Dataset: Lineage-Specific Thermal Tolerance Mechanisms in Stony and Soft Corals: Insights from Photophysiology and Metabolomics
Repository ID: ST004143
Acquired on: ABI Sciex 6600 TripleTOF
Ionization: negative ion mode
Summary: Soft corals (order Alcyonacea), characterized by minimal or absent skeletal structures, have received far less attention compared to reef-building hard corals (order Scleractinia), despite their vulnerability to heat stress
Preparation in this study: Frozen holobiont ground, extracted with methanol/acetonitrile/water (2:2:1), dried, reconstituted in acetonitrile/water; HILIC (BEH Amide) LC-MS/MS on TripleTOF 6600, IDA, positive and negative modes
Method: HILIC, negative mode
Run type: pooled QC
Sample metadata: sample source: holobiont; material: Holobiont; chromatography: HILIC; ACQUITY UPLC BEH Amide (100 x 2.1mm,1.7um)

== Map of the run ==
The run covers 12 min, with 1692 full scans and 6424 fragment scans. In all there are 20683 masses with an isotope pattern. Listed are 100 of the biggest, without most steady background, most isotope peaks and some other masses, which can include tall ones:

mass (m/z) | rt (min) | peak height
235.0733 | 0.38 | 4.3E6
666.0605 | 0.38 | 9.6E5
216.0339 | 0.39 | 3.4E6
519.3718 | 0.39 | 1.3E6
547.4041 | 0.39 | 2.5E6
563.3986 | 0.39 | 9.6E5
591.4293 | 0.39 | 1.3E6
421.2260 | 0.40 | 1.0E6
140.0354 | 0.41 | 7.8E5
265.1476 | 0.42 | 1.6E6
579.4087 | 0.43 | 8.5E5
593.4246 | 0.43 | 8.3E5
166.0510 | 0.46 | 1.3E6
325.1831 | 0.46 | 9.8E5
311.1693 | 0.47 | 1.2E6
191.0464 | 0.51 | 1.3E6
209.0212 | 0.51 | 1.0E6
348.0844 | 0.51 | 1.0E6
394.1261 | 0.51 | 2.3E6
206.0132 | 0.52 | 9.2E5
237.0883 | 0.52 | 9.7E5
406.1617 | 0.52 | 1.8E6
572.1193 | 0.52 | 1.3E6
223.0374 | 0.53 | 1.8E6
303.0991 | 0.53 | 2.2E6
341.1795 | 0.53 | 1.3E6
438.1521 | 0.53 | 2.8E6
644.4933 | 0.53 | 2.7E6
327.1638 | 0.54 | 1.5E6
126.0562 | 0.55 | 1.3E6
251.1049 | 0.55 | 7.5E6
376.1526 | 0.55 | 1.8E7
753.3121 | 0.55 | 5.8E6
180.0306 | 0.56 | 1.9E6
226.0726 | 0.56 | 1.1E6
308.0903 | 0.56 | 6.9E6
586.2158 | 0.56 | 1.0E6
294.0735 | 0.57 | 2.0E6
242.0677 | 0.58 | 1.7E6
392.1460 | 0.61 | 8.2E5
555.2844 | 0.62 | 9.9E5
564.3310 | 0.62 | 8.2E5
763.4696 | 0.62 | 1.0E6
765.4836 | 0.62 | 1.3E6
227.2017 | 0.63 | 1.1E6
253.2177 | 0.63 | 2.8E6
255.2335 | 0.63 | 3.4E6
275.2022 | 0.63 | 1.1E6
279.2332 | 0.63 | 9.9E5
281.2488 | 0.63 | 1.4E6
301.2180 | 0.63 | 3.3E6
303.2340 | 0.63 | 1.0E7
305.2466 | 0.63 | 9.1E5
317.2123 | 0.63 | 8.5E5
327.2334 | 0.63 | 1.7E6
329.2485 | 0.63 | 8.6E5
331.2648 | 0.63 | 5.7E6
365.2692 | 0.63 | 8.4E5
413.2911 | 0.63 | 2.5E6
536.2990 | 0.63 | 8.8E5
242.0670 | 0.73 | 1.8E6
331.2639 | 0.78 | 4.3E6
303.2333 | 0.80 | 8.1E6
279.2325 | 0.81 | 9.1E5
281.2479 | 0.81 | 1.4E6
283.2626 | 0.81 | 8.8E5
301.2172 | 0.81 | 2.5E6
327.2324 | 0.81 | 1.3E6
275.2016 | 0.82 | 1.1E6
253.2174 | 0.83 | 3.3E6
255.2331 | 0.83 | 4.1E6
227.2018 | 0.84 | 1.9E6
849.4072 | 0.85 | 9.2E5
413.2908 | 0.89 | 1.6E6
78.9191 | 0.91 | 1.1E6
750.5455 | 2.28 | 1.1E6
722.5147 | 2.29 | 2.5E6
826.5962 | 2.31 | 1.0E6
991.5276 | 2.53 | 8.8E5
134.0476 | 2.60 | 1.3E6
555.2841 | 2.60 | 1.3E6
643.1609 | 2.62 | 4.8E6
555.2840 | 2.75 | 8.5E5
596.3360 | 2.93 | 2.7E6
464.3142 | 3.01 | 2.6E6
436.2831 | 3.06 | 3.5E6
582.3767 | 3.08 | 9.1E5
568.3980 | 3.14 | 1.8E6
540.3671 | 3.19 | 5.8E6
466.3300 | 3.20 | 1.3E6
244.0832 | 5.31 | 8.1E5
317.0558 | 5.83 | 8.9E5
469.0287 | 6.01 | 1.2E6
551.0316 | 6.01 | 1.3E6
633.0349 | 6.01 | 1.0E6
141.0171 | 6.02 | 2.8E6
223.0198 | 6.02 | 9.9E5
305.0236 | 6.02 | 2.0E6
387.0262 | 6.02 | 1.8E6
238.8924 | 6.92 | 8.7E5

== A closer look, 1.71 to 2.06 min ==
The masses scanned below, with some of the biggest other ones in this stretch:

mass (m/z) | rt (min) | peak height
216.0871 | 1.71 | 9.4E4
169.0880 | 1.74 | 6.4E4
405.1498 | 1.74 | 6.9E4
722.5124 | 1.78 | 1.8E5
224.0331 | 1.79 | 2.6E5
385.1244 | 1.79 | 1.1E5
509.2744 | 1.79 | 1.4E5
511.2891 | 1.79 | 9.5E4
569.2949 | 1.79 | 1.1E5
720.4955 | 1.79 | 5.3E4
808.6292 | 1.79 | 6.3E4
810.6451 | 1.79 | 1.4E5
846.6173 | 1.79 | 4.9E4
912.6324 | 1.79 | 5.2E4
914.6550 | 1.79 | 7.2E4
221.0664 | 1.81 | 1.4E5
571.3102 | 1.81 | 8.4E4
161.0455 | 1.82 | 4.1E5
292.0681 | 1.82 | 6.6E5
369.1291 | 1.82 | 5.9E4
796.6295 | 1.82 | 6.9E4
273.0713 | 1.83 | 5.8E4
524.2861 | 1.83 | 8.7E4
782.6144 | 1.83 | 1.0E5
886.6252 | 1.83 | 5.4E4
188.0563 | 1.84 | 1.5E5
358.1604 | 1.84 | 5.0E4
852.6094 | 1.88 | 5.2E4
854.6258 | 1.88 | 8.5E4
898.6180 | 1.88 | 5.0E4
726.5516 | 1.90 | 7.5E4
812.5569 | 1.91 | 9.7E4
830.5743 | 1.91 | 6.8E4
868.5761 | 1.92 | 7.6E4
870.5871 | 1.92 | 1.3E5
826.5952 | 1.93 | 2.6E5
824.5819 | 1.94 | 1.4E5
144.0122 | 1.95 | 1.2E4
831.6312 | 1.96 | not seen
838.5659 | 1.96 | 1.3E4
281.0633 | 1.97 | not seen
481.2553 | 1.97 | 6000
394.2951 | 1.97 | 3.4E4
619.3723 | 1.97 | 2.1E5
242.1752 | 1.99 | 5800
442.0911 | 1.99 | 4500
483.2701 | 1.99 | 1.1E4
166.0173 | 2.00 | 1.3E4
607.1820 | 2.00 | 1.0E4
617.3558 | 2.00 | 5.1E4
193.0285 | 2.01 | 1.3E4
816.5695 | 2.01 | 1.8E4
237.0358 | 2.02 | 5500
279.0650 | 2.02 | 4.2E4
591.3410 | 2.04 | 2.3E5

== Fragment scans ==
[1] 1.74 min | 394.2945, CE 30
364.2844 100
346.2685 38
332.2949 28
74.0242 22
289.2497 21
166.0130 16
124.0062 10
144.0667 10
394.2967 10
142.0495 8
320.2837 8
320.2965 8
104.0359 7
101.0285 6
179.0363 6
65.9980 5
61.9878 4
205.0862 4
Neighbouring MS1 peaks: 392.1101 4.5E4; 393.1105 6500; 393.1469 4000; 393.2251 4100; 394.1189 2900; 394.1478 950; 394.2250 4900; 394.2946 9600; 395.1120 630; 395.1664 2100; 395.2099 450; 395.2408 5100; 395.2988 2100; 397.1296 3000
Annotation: C23H40NO4-; most likely C23H41NO4 as [M-H]-. No structure assigned. Likely class: Carboxylic acids and derivatives.
Peak assignments: m/z 65.9980 C3NO-; m/z 74.0242 C2H4NO2-; m/z 104.0359 C3H6NO3-; m/z 142.0495 C6H8NO3-; m/z 144.0667 C6H10NO3-; m/z 179.0363 C9H7O4-; m/z 205.0862 C12H13O3-; m/z 320.2965 C21H38NO- (C2H2O3 lost); m/z 332.2949 C22H38NO- (CH2O3 lost); m/z 364.2844 C22H38NO3- (CH2O lost); m/z 394.2967 C23H40NO4- precursor

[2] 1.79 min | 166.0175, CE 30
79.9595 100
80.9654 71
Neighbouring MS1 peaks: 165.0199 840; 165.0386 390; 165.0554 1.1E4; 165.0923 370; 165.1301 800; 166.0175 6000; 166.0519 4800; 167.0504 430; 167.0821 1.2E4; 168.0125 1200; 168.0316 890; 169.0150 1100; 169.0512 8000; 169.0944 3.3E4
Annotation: Best ion formula, uncertain: C4H8NO4S-. This scan alone may not settle the call. Much of the strong signal is not assigned to this ion.

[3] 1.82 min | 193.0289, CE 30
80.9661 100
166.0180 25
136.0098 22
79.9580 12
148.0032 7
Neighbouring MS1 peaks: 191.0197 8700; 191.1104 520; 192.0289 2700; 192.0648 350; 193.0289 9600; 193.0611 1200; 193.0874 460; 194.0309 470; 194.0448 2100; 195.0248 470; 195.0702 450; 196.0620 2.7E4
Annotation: C5H9N2O4S-; most likely C5H10N2O4S as [M-H]-. No structure assigned.
Peak assignments: m/z 80.9661 HO3S- (C5H8N2O lost); m/z 166.0180 C4H8NO4S- (HCN lost)

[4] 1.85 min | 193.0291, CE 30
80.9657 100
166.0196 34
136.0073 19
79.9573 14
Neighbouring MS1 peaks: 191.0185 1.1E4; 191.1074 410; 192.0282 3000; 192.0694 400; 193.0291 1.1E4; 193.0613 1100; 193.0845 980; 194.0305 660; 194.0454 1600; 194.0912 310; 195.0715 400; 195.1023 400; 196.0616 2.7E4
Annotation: C5H9N2O4S-; most likely C5H10N2O4S as [M-H]-. No structure assigned.
Peak assignments: m/z 80.9657 HO3S- (C5H8N2O lost); m/z 136.0073 C3H6NO3S- (C2H3NO lost)

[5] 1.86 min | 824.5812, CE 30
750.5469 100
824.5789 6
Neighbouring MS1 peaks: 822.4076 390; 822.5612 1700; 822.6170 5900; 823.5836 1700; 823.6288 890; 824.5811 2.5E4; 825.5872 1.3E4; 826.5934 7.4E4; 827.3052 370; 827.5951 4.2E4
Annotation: Best ion formula, uncertain: C46H83NO9P-.

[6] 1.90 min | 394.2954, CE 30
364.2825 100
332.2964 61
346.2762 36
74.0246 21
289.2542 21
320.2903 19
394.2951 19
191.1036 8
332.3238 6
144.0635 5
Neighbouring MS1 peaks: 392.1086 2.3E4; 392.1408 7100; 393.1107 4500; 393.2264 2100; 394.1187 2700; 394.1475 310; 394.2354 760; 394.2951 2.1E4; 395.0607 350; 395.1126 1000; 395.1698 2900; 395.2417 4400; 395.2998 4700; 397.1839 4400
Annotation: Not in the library, but it fragments like FA 18:1 amide of serine offset by +26.0157 = +C2H2. That gives C23H41NO4 ([M-H]-). Suggests C2H2 more (two carbons and a double bond). The formula is firmer than the structure.
Peak assignments: m/z 74.0246 C2H4NO2-; m/z 289.2542 C20H33O- (C3H7NO3 lost); m/z 332.2964 C22H38NO- (CH2O3 lost); m/z 346.2762 C22H36NO2- (CH4O2 lost); m/z 364.2825 C22H38NO3- (CH2O lost); m/z 394.2951 C23H40NO4- precursor

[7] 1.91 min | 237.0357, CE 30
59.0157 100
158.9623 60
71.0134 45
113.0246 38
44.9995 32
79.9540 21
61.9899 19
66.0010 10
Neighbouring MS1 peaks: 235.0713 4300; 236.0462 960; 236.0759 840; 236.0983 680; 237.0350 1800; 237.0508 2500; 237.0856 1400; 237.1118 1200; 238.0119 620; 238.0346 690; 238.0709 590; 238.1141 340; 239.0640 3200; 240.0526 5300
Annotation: Low-mass fragments fit 71.0134 C3H3O2-. Formula: undetermined. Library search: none. The spectrum may be mixed.

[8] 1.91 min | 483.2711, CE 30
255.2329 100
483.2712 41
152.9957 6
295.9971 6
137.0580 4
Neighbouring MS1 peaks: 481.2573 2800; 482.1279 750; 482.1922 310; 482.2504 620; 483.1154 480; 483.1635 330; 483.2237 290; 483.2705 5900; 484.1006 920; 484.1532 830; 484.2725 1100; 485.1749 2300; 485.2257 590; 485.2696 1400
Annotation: [M-H]- of LPG 16:0, C22H45O9P (rule-based lipid annotation).
Peak assignments: m/z 152.9957 C3H6O5P-; m/z 255.2329 C16H31O2-; m/z 483.2712 C22H44O9P- precursor

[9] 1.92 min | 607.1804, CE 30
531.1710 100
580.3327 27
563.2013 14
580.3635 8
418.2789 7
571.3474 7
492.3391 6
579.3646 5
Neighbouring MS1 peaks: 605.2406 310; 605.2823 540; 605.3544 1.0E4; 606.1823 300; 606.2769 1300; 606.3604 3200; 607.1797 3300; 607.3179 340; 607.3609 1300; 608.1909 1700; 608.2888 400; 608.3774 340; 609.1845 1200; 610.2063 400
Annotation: Ranked ion formulas (unconfirmed): C25H36O15P-, score 0.12. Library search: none.

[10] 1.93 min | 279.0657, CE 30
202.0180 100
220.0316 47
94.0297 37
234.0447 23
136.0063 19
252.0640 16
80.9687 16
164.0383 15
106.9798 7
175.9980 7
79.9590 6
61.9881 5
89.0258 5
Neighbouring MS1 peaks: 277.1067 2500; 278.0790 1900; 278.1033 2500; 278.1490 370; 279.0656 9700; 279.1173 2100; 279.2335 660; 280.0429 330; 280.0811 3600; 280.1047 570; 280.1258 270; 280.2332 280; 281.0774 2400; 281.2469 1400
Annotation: Best ion formula, uncertain: C9H15N2O6S-.
Peak assignments: m/z 89.0258 C3H5O3- (C6H10N2O3S lost); m/z 94.0297 C5H4NO- (C4H11NO5S lost); m/z 106.9798 C2H3O3S- (C7H12N2O3 lost); m/z 136.0063 C3H6NO3S- (C6H9NO3 lost); m/z 164.0383 C5H10NO3S- (C4H5NO3 lost); m/z 202.0180 C7H8NO4S- (C2H7NO2 lost); m/z 234.0447 C8H12NO5S- (CH3NO lost)

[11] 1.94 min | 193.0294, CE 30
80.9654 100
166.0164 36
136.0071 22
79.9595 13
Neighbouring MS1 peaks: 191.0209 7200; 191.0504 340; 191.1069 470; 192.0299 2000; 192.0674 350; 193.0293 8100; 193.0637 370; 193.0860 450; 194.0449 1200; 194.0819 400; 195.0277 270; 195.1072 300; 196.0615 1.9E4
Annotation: C5H9N2O4S-; most likely C5H10N2O4S as [M-H]-. No structure assigned.
Peak assignments: m/z 80.9654 HO3S- (C5H8N2O lost); m/z 136.0071 C3H6NO3S- (C2H3NO lost); m/z 166.0164 C4H8NO4S- (HCN lost)

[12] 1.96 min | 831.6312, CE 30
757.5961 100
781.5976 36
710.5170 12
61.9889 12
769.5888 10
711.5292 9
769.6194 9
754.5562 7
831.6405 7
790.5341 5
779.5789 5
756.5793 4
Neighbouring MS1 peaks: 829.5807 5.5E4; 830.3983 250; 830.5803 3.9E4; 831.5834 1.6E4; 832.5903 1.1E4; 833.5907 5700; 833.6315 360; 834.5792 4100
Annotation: Best ion formula, uncertain: C46H89NO9P-. The selected precursor is its M+1 isotope peak.

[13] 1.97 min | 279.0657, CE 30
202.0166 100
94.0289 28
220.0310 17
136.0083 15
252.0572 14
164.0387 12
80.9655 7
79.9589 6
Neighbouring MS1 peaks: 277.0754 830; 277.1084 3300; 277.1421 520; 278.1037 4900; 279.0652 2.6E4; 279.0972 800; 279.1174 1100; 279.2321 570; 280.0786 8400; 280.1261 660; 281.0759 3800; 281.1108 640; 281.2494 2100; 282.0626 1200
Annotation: Best ion formula, uncertain: C9H15N2O6S-.
Peak assignments: m/z 80.9655 HO3S- (C9H14N2O3 lost); m/z 94.0289 C5H4NO- (C4H11NO5S lost); m/z 136.0083 C3H6NO3S- (C6H9NO3 lost); m/z 164.0387 C5H10NO3S- (C4H5NO3 lost); m/z 202.0166 C7H8NO4S- (C2H7NO2 lost)

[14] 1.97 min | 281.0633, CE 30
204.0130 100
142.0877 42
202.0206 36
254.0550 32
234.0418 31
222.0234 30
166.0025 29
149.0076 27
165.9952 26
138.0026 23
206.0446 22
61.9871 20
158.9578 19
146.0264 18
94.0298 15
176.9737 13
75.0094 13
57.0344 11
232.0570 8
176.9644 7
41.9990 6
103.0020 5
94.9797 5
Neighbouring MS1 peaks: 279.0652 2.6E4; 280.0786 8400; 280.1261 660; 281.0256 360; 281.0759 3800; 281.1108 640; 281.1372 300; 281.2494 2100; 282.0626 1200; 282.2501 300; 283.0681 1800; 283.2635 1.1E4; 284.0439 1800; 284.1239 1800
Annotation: Best ion formula, uncertain: C9H15N2O6S-. The selected precursor is its M+2 isotope peak.

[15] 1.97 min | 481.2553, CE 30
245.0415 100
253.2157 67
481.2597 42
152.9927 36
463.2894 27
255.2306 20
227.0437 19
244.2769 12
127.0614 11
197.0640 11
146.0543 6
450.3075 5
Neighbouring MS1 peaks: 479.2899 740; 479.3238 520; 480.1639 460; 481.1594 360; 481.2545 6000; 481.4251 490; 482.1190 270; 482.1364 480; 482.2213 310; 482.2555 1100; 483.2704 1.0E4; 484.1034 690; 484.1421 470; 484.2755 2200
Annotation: Probably LPG 16:1, C22H43O9P, as [M-H]-. This scan alone may not settle the call.
Peak assignments: m/z 245.0415 C6H14O8P-; m/z 253.2157 C16H29O2-; m/z 255.2306 C16H31O2-; m/z 481.2597 C22H42O9P- precursor

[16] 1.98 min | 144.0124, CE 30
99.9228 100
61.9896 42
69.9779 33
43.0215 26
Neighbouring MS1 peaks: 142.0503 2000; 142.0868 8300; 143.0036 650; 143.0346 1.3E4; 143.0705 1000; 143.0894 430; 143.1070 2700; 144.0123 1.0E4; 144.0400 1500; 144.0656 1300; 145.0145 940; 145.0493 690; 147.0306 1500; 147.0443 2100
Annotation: Ion formula C5H6NO2S-; adduct and structure open. This ion alone may not settle the call. Much of the strong signal is not assigned to this ion.

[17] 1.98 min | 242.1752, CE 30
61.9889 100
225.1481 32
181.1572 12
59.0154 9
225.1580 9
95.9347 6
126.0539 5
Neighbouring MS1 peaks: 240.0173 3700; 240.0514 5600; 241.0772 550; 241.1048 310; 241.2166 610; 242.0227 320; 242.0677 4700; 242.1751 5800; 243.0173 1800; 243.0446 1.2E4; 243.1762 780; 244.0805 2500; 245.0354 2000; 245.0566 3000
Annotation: Ion formula C13H24NO3-; adduct and structure open.
Peak assignments: m/z 225.1481 C13H21O3- (NH3 lost)

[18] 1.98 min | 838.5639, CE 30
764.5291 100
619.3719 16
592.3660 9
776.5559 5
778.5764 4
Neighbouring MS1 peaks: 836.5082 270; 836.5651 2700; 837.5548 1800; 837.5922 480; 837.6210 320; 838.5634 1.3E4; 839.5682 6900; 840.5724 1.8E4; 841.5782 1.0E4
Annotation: Best ion formula, uncertain: C46H81NO10P-. This scan alone may not settle the call.

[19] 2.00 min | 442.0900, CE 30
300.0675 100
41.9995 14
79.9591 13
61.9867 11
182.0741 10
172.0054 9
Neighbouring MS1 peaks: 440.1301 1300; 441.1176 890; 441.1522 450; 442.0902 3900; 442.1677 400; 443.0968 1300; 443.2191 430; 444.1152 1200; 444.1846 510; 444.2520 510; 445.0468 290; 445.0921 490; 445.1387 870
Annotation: Formula: undetermined. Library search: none.

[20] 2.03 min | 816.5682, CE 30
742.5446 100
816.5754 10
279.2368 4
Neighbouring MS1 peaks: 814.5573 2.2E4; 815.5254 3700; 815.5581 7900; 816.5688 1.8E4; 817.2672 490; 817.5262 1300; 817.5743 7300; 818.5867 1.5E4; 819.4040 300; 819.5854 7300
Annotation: Ion formula C44H83NO10P-; adduct and structure open.

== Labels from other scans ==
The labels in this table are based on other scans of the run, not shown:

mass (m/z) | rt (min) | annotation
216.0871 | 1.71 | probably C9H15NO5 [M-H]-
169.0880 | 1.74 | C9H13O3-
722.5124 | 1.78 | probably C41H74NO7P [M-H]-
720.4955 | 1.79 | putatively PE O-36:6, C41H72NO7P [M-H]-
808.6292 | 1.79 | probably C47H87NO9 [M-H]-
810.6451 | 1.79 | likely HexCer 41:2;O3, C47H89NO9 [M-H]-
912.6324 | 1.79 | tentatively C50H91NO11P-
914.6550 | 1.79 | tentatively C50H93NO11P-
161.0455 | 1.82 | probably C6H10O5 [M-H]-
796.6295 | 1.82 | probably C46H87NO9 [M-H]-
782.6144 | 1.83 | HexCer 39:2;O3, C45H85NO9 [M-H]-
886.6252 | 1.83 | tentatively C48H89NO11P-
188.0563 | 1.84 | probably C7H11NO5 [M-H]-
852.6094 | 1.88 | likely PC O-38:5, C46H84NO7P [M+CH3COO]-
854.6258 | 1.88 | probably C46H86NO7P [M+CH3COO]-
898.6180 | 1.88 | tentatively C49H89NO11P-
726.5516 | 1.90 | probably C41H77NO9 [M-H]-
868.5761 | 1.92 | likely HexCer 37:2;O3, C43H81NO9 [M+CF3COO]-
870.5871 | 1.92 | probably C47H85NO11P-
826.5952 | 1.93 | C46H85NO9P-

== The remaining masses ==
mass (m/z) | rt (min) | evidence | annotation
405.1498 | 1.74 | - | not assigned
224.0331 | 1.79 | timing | probably [M+Cl]- of the molecule that gives 188.0563 (C7H11NO5)
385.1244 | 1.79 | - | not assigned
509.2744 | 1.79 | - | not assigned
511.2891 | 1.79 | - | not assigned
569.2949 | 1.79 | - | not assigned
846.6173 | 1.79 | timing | probably [M+Cl]- of the molecule that gives 810.6451 (likely HexCer 41:2;O3)
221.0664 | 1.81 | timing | probably [M+CH3COO]- of the molecule that gives 161.0455 (C6H10O5)
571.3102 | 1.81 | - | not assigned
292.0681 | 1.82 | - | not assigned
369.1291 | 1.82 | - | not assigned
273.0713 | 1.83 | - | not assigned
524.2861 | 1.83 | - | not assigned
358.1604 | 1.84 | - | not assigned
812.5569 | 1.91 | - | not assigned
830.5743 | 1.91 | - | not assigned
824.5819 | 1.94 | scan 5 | tentatively C46H83NO9P-
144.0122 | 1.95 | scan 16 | probably C5H6NO2S- (the spectrum may be mixed)
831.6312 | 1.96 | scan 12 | perhaps an isotope peak of C46H89NO9P- (not in the survey scan, so doubtful)
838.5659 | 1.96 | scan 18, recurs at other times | tentatively C46H81NO10P- (perhaps background, or a peak's tail)
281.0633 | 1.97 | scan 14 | perhaps an isotope peak of C9H15N2O6S- (not in the survey scan, so doubtful)
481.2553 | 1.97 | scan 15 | likely LPG 16:1, C22H43O9P [M-H]-
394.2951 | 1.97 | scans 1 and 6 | probably C23H41NO4 [M-H]-
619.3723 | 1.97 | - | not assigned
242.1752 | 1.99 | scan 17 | C13H24NO3-
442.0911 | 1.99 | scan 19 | not assigned
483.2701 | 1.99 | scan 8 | LPG 16:0, C22H45O9P [M-H]-
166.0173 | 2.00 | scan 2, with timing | C4H8NO4S-, probably an in-source fragment of the molecule that gives 193.0285 (C5H10N2O4S)
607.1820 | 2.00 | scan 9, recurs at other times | not assigned (perhaps background, or a peak's tail)
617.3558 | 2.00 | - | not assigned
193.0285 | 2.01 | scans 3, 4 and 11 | probably C5H10N2O4S [M-H]-
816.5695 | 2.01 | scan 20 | probably C44H83NO10P-
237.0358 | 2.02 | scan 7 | not assigned
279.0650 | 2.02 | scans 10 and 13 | tentatively C9H15N2O6S-
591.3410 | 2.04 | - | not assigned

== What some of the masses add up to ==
- At 1.79 min, 2 masses probably come from one molecule, likely HexCer 41:2;O3 (C47H89NO9): 810.6451 [M-H]- and 846.6173 [M+Cl]-.
- At 1.82 min, 2 masses probably come from one molecule, C6H10O5: 161.0455 [M-H]- and 221.0664 [M+CH3COO]-.
- At 1.84 min, 2 masses probably come from one molecule, C7H11NO5: 188.0563 [M-H]- and 224.0331 [M+Cl]-.
- At 2.01 min, 2 masses probably come from one molecule, C5H10N2O4S: 193.0285 [M-H]- and 166.0173 fragment.